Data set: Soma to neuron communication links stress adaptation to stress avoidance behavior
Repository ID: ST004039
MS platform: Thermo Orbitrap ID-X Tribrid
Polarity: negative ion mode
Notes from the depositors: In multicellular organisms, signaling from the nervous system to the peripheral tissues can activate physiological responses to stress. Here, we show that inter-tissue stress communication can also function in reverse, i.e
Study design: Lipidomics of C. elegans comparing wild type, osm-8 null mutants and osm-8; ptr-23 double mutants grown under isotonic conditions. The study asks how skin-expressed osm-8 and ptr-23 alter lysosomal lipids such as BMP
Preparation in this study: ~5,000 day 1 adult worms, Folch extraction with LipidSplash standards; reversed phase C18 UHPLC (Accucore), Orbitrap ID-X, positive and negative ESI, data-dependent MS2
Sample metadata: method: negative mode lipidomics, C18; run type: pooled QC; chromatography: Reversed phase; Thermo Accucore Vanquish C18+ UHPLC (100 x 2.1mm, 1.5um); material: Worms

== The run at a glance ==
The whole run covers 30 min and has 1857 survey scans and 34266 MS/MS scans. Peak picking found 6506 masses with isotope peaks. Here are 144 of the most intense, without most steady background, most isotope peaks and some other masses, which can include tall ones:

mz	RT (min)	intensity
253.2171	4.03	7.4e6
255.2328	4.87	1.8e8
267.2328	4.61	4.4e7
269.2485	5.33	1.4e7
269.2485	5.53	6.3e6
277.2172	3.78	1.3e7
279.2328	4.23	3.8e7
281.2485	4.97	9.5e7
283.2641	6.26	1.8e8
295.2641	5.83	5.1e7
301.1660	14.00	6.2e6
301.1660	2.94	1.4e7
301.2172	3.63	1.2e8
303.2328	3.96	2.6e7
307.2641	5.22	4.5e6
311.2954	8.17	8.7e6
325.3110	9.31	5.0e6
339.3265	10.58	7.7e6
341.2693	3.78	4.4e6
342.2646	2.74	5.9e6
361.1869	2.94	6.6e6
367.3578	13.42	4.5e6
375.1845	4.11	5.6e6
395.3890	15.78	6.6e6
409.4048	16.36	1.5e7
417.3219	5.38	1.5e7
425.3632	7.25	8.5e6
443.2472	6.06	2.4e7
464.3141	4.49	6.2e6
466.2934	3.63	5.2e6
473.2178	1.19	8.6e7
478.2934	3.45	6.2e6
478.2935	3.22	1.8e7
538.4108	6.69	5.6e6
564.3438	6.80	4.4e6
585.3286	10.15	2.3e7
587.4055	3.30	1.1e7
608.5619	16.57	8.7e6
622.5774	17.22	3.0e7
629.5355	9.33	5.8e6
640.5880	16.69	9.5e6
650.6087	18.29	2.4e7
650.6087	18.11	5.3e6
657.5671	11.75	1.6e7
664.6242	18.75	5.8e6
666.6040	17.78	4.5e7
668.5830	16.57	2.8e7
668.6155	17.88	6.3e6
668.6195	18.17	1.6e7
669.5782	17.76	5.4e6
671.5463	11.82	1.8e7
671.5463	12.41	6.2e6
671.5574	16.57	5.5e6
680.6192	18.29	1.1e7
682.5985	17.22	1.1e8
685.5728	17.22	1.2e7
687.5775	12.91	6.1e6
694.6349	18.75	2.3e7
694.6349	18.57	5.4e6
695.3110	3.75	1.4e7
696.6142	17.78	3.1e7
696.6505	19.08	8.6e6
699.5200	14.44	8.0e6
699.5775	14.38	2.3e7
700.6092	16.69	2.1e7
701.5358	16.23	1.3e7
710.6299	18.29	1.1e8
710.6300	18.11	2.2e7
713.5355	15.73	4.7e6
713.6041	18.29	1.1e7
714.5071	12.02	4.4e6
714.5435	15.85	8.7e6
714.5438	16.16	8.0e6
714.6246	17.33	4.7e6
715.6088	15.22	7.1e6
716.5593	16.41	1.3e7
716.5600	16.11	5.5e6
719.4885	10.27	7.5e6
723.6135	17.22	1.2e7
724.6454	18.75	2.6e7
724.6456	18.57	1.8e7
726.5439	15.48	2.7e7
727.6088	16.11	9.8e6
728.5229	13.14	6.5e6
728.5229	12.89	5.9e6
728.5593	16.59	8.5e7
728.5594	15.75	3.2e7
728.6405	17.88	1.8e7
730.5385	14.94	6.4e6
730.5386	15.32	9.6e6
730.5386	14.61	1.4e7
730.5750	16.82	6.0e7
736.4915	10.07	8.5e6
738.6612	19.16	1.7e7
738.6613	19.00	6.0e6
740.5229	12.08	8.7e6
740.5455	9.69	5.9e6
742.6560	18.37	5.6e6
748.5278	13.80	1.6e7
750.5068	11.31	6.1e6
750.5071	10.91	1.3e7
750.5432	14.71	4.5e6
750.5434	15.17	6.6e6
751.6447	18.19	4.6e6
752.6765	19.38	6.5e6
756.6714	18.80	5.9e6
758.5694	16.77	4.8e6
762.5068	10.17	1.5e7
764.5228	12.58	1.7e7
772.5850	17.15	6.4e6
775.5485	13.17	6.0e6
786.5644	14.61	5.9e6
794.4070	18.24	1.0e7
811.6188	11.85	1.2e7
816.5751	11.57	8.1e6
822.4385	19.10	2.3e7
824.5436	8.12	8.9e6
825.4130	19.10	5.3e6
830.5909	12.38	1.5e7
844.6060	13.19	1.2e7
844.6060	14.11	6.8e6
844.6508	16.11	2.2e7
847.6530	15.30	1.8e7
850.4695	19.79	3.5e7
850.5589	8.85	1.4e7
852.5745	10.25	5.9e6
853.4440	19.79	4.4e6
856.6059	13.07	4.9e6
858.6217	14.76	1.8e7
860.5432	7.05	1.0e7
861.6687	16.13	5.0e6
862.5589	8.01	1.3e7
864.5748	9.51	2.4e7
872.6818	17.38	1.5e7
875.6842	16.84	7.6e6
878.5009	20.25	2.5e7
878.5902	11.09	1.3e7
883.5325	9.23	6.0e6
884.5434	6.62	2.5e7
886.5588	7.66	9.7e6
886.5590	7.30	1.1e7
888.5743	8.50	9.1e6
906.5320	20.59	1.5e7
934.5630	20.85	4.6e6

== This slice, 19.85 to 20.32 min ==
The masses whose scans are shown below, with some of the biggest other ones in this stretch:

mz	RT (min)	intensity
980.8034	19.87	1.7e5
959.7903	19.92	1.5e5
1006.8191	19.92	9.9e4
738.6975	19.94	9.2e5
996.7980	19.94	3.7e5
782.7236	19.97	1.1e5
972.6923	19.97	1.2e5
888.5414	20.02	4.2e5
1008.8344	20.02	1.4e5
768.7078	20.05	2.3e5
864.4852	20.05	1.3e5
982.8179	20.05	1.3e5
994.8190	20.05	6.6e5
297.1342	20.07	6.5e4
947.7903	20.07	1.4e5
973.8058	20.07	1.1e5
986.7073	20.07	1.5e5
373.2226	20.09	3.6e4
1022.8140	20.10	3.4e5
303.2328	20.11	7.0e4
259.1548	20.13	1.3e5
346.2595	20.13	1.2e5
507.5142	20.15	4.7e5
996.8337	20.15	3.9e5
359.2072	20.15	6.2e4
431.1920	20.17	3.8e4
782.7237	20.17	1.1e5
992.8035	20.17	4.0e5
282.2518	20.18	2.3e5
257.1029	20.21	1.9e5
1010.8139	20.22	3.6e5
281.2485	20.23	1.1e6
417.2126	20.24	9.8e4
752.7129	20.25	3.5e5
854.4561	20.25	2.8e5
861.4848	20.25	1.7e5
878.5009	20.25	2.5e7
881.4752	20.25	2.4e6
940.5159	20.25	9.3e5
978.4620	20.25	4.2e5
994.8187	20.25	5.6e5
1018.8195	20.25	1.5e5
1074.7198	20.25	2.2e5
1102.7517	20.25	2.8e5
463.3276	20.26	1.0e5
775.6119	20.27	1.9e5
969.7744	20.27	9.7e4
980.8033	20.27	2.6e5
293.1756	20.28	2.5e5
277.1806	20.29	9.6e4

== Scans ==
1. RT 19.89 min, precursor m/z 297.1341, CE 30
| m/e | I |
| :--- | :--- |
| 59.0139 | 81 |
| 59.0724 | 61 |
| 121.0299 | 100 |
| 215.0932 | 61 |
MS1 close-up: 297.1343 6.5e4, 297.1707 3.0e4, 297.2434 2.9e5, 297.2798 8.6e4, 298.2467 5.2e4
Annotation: Composition C15H21O6-; not identified further. Confidence 0.96.
Peaks:
215.0932: C10H15O5- (C5H6O lost)
121.0299: C7H5O2-
59.0139: C2H3O2-

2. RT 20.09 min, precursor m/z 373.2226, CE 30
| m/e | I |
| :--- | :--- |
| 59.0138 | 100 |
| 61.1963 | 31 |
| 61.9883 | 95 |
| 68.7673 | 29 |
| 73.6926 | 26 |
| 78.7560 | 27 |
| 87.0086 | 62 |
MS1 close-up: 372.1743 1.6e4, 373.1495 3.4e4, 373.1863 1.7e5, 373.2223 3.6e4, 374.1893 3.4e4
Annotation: Tentative composition C19H33O7-. Another ion of the same compound would help confirm this. Much of the strong signal is not assigned to this ion. The spectrum may be mixed.

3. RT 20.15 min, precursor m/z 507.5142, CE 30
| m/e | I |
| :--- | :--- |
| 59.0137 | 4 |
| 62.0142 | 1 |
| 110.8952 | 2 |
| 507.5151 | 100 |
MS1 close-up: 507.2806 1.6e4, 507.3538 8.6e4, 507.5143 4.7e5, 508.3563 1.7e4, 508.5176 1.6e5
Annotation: Composition C34H67O2-; not identified further. Confidence 0.90.
Peaks:
507.5151: C34H67O2- precursor
59.0137: C2H3O2-

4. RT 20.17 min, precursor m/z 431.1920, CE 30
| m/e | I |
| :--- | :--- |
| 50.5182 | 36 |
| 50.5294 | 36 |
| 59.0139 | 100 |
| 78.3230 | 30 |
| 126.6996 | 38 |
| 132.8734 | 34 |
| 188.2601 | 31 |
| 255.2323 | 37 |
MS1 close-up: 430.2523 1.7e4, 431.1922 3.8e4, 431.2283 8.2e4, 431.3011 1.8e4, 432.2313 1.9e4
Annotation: Tentative composition C20H31O10-. This scan alone may not settle the call. Much of the strong signal is not assigned to this ion. The spectrum may be mixed.

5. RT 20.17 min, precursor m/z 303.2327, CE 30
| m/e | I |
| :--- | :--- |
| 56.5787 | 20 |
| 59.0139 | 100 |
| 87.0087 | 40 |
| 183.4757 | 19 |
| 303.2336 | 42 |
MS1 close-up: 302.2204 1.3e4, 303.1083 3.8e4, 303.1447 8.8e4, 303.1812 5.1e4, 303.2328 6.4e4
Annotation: Likely formula C20H32O2 ([M-H]-, ion C20H31O2-). This scan alone may not settle the call. Confidence 0.70. The spectrum may be mixed.
Peaks:
303.2336: C20H31O2- precursor
59.0139: C2H3O2-

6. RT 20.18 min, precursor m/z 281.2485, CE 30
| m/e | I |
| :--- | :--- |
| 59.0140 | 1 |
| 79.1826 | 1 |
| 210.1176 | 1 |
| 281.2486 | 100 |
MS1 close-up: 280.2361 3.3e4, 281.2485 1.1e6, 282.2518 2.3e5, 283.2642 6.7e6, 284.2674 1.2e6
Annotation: Composition C18H33O2-; not identified further. Another ion of the same compound would help confirm this.

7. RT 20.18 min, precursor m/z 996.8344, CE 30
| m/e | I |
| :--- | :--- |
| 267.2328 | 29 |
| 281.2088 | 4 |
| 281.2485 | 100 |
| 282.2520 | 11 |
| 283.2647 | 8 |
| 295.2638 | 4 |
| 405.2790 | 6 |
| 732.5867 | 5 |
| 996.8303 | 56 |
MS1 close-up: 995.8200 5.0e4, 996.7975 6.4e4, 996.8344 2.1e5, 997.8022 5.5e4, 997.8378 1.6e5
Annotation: Likely formula C59H116NO8P ([M-H]-, ion C59H115NO8P-). Confidence 0.89. Likely class: Glycerophospholipids.
Peaks:
996.8303: C59H115NO8P- precursor
405.2790: C28H37O2-
295.2638: C19H35O2-
283.2647: C18H35O2-
281.2485: C18H33O2-
267.2328: C17H31O2-
Structure candidates for C59H116NO8P [M-H]-, most likely first:
24% CCCCCCCCC=CCCCCCCCC(=O)OC(COCCCCCCCCCCCCCCCCCC)COP(=O)(O)OCCNC(=O)CCCCCCCCCCCCCCCCC
13% CCCCCCCCC=CCCCCCCCC(=O)OC(COCCCCCCCCCCCCCCCCCCCC)COP(=O)(O)OCCNC(=O)CCCCCCCCCCCCCCC
63% not listed

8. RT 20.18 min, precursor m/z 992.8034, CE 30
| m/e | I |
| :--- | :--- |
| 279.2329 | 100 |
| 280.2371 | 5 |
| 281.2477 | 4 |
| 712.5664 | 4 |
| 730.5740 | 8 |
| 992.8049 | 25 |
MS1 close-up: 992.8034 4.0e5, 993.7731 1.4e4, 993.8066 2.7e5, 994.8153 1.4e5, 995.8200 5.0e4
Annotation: Likely formula C59H112NO8P ([M-H]-, ion C59H111NO8P-). Confidence 0.97. Likely class: Glycerophospholipids.
Peaks:
992.8049: C59H111NO8P- precursor
730.5740: C41H81NO7P-
712.5664: C41H79NO6P-
279.2329: C18H31O2-

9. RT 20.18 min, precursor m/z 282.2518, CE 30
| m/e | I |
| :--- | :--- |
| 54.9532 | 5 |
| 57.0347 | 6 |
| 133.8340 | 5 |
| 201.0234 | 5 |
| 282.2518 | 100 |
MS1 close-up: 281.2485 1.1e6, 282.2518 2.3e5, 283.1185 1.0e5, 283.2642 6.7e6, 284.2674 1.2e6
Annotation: Tentative composition C18H33O2-. The selected precursor is its M+1 isotope peak.

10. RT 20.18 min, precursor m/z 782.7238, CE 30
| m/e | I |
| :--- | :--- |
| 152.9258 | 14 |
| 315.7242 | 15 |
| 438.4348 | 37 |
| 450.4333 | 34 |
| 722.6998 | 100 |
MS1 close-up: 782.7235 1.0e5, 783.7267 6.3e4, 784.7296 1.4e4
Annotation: Composition C48H96NO6-; not identified further. This scan alone may not settle the call.

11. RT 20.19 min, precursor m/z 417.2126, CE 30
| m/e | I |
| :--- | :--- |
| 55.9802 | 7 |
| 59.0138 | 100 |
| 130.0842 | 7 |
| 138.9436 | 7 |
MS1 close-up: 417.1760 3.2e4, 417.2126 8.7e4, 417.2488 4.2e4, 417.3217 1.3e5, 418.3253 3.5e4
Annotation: Composition C20H33O9-; not identified further. This scan alone may not settle the call. Confidence 0.95. The spectrum may be mixed.
Peaks:
59.0138: C2H3O2-

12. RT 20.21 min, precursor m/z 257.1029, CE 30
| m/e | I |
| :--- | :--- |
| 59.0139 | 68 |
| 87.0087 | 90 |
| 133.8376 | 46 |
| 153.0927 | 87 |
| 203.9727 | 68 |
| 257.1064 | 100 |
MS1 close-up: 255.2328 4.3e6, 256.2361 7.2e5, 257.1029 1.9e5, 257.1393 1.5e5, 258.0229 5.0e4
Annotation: Composition C12H17O6-; not identified further. Confidence 0.97.
Peaks:
153.0927: C9H13O2-
87.0087: C3H3O3-
59.0139: C2H3O2-

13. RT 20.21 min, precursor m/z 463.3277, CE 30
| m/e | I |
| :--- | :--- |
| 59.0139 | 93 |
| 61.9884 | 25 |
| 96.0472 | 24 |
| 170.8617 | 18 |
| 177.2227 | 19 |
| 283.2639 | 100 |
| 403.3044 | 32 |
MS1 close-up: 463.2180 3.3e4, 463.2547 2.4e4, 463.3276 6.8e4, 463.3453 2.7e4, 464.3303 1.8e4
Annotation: Composition C24H47O8-; not identified further. Another ion of the same compound would help confirm this. Confidence 0.91.
Peaks:
283.2639: C18H35O2-
59.0139: C2H3O2-

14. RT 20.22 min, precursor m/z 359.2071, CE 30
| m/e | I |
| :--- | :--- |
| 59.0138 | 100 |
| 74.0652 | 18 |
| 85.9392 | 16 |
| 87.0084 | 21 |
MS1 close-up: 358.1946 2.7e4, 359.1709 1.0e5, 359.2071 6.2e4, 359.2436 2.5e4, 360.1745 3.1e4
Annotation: Composition C18H31O7-; not identified further. Confidence 0.96.
Peaks:
87.0084: C3H3O3-
59.0138: C2H3O2-

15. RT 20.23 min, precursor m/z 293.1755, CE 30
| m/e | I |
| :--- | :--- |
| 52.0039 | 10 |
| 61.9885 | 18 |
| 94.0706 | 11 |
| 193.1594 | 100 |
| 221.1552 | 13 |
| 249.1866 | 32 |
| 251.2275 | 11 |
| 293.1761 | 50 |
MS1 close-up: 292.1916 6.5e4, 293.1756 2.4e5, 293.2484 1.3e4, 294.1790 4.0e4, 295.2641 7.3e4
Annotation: Composition C17H25O4-; not identified further. Confidence 0.99.
Peaks:
293.1761: C17H25O4- precursor
249.1866: C16H25O2- (CO2 lost)
221.1552: C14H21O2- (C3H4O2 lost)
193.1594: C13H21O-

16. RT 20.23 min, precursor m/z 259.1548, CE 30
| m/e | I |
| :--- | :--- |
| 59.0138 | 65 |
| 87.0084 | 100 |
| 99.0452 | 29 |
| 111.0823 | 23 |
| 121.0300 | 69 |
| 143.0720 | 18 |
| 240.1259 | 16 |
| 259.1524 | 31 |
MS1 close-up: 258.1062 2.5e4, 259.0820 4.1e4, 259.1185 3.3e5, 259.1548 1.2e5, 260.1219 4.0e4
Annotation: Composition C13H23O5-; not identified further. Confidence 1.00.
Peaks:
259.1524: C13H23O5- precursor
143.0720: C7H11O3-
121.0300: C7H5O2-
111.0823: C7H11O-
99.0452: C5H7O2-
87.0084: C3H3O3-
59.0138: C2H3O2-

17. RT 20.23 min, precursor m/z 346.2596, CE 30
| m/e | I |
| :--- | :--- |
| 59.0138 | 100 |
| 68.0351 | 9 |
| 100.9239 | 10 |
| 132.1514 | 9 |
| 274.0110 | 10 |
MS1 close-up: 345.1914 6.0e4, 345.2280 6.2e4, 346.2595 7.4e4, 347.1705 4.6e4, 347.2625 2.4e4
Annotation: Composition C18H36NO5-; not identified further. Confidence 0.91.
Peaks:
59.0138: C2H3O2-

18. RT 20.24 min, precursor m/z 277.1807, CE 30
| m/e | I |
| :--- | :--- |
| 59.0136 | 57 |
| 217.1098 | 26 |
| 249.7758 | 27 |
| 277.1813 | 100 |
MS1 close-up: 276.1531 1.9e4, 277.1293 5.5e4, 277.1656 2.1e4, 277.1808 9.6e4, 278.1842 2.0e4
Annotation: Composition C17H25O3-; not identified further. Confidence 0.92.
Peaks:
277.1813: C17H25O3- precursor
59.0136: C2H3O2-

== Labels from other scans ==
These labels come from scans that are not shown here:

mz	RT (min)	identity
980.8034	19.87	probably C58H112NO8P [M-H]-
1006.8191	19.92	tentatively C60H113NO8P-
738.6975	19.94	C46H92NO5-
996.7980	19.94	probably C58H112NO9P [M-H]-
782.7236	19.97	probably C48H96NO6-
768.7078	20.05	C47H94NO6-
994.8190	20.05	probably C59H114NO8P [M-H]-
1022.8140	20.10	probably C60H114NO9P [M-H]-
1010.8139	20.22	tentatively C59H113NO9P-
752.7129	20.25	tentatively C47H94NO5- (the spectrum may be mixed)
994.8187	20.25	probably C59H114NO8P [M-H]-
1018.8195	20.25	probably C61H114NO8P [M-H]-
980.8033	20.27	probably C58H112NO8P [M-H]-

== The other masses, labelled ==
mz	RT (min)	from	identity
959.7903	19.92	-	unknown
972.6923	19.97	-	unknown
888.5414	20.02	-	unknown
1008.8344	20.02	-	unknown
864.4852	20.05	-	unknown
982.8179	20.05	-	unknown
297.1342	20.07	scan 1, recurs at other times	C15H21O6- (perhaps background, or a peak's tail)
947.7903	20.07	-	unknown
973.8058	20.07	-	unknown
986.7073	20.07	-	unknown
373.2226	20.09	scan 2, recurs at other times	tentatively C19H33O7- (the spectrum may be mixed) (perhaps background, or a peak's tail)
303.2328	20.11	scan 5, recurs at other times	probably C20H32O2 [M-H]- (the spectrum may be mixed) (perhaps background, or a peak's tail)
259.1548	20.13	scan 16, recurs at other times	C13H23O5- (perhaps background, or a peak's tail)
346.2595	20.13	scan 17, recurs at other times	C18H36NO5- (perhaps background, or a peak's tail)
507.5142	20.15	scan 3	C34H67O2-
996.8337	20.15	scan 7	probably C59H116NO8P [M-H]-
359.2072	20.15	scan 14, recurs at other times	C18H31O7- (perhaps background, or a peak's tail)
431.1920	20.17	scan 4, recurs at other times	tentatively C20H31O10- (the spectrum may be mixed) (perhaps background, or a peak's tail)
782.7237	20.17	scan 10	probably C48H96NO6-
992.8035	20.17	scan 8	probably C59H112NO8P [M-H]-
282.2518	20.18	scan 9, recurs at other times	perhaps an isotope peak of C18H33O2- (perhaps background, or a peak's tail)
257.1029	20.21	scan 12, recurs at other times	C12H17O6- (perhaps background, or a peak's tail)
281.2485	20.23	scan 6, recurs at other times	probably C18H33O2- (perhaps background, or a peak's tail)
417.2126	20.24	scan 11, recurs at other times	probably C20H33O9- (the spectrum may be mixed) (perhaps background, or a peak's tail)
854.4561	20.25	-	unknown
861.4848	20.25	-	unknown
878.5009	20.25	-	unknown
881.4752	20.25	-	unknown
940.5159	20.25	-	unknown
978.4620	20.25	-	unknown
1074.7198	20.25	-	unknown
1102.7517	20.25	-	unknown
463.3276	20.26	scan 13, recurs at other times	probably C24H47O8- (perhaps background, or a peak's tail)
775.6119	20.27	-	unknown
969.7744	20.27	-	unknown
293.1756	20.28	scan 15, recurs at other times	C17H25O4- (perhaps background, or a peak's tail)
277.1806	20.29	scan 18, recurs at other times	C17H25O3- (perhaps background, or a peak's tail)